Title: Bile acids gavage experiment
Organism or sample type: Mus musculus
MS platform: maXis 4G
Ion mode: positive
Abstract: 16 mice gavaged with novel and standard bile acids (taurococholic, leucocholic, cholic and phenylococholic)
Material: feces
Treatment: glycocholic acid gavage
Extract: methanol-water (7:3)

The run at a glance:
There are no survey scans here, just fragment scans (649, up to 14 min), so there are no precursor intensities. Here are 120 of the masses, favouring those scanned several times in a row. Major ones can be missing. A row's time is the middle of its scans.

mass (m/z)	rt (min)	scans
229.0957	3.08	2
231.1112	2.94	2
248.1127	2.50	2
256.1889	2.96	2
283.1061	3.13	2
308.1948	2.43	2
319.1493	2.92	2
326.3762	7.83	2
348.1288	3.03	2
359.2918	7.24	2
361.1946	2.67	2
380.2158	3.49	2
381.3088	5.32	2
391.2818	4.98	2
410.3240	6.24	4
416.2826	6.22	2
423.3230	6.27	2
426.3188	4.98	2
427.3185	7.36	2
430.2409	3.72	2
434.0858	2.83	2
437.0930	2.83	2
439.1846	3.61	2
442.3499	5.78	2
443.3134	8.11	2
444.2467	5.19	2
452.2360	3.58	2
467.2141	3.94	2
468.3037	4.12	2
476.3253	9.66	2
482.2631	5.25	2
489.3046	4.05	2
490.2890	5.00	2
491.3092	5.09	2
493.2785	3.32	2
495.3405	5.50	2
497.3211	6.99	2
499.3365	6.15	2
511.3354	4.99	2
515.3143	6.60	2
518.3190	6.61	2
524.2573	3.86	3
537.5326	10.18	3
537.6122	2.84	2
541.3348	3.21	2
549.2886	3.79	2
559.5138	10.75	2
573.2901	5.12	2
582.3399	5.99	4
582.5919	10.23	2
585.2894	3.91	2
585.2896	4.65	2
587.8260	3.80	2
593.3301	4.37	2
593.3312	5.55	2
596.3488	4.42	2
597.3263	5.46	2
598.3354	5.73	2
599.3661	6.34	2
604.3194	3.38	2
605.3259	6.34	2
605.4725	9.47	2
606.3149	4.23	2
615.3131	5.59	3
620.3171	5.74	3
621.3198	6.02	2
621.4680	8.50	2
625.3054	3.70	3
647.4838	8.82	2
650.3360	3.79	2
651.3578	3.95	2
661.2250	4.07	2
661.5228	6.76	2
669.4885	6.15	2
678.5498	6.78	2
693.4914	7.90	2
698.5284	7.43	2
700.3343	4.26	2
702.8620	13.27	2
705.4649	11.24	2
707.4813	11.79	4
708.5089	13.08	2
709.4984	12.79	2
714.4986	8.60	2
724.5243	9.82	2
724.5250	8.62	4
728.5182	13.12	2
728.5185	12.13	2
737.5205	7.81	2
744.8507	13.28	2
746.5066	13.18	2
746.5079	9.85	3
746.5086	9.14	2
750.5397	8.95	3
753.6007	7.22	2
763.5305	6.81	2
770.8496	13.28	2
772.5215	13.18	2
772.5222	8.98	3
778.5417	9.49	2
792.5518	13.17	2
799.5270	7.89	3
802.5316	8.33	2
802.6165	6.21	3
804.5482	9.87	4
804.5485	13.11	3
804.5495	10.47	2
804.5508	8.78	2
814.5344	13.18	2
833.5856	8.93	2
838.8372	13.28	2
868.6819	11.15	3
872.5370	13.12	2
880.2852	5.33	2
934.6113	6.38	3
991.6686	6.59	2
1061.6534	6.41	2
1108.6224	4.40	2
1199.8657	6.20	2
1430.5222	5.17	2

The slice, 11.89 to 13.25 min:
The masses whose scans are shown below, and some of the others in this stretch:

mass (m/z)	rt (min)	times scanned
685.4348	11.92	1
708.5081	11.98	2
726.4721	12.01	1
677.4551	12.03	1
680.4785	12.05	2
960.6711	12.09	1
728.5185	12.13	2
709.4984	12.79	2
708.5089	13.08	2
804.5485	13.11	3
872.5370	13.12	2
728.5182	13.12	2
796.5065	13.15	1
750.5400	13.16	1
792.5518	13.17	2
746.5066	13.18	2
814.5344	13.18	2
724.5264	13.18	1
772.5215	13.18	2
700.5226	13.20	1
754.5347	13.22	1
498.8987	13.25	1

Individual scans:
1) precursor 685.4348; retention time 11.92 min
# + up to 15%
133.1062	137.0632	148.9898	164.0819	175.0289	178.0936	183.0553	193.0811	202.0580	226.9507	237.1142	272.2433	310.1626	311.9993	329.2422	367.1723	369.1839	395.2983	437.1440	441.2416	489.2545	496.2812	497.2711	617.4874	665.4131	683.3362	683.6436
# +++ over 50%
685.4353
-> Ion formula probably C42H63NaO4P+. This ion alone may not settle the call.

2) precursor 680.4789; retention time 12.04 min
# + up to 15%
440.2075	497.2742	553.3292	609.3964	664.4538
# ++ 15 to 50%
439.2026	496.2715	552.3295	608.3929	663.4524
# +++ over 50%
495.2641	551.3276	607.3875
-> Likely Tris(2,4-di-tert-butylphenyl)phosphate, CC(C)(C)c1ccc(OP(=O)(Oc2ccc(C(C)(C)C)cc2C(C)(C)C)Oc2ccc(C(C)(C)C)cc2C(C)(C)C)c(C(C)(C)C)c1 (C42H63O4P, [M+NH4]+).
Ranked candidates for C42H63O4P [M+NH4]+: Tris(2,4-di-tert-butylphenyl)phosphate, CC(C)(C)c1ccc(OP(=O)(Oc2ccc(C(C)(C)C)cc2C(C)(C)C)Oc2ccc(C(C)(C)C)cc2C(C)(C)C)c(C(C)(C)C)c1, p=0.80; other, p=0.20
Fragment ions: 439.2026 C26H32O4P+; 495.2641 C30H40O4P+ (loss of C12H27N); 551.3276 C34H48O4P+ (loss of C8H19N); 607.3875 C38H56O4P+ (loss of C4H11N); 663.4524 C42H64O4P+ (loss of NH3); 664.4538 C41H63NO4P+ (loss of CH4)

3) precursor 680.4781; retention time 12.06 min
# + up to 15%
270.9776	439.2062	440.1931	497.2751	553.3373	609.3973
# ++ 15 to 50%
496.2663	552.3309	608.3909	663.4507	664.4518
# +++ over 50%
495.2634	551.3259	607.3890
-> Ion formula probably C42H67NO4P+.
Fragment ions: 439.2062 C26H32O4P+; 495.2634 C30H40O4P+ (loss of C12H27N); 551.3259 C34H48O4P+ (loss of C8H19N); 607.3890 C38H56O4P+ (loss of C4H11N); 663.4507 C42H64O4P+ (loss of NH3)

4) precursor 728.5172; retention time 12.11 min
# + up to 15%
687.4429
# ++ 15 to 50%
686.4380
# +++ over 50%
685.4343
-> Ion formula probably C38H76NNaO8P+. This spectrum alone may not be enough to confirm it. Much of the strong signal is not assigned to this ion.

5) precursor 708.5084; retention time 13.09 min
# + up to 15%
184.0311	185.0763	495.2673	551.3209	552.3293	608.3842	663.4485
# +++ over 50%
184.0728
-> Ion formula probably C37H75NO9P+. A better scan would help confirm this.
Fragment ions: 184.0728 C5H15NO4P+; 495.2673 C23H44O9P+; 552.3293 C26H51NO9P+ (loss of C11H24)

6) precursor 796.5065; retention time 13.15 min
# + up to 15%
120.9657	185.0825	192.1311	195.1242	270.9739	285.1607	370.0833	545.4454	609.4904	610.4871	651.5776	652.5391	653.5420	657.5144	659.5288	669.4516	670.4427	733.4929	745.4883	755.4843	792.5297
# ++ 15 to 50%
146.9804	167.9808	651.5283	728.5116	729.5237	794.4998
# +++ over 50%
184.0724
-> Not annotated.

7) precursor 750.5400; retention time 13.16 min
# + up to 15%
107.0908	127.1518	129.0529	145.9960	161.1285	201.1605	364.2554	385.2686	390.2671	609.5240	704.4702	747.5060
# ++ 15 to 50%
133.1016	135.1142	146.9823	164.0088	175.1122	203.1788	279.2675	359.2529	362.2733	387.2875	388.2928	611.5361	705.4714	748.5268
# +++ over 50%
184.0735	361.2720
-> The ion is C43H77NO7P+.
Fragment ions: 133.1016 C10H13+; 175.1122 C12H15O+; 184.0735 C5H15NO4P+; 203.1788 C15H23+; 279.2675 C19H35O+; 361.2720 C23H37O3+; 387.2875 C25H39O3+; 609.5240 C41H69O3+ (loss of C2H8NO4P)

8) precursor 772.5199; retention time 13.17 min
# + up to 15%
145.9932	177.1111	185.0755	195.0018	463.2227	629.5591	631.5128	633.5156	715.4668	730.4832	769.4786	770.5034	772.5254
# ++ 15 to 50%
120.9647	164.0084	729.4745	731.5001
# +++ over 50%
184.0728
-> The ion is C43H76NNaO7P+. Class: Glycerophospholipids. This ion alone may not settle the call.
Fragment ions: 164.0084 C2H8NNaO4P+; 195.0018 C3H9NaO6P+; 715.4668 C40H69NaO7P+ (loss of C3H7N); 730.4832 C40H70NNaO7P+ (loss of C3H6); 772.5254 C43H76NNaO7P+ (precursor)

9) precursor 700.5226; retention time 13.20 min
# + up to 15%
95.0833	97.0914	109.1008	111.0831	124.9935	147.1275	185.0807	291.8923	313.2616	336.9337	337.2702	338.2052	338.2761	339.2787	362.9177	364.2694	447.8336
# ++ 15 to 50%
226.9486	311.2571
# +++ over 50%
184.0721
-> Ion formula probably C39H75NO7P+. Class: Glycerophospholipids.
Fragment ions: 109.1008 C8H13+; 184.0721 C5H15NO4P+; 185.0807 C9H13O4+; 311.2571 C19H35O3+; 337.2702 C21H37O3+

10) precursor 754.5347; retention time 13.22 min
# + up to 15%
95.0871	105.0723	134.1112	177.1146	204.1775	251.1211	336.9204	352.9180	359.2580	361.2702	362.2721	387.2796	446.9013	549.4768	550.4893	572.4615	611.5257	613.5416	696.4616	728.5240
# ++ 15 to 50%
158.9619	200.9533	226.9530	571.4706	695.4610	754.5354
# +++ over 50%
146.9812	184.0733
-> Ion formula probably C42H77NO8P+.

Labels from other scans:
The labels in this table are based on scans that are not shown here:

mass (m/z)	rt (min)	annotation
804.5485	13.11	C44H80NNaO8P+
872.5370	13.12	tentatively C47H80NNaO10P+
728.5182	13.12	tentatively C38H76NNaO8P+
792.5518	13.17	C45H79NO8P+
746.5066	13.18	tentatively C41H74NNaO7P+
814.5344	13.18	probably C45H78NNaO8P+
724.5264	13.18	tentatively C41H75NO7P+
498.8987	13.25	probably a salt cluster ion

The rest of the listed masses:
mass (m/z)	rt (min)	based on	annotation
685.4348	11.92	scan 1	tentatively C42H63NaO4P+
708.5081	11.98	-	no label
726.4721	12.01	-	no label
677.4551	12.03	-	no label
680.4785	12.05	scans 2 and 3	likely Tris(2,4-di-tert-butylphenyl)phosphate, C42H63O4P [M+NH4]+, usually a lab contaminant
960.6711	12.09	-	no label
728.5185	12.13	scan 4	tentatively C38H76NNaO8P+ (the spectrum may be mixed)
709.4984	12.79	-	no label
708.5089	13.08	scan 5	tentatively C37H75NO9P+
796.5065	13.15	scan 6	no label
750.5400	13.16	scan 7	C43H77NO7P+
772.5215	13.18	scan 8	probably C43H76NNaO7P+
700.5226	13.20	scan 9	tentatively C39H75NO7P+
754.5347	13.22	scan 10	tentatively C42H77NO8P+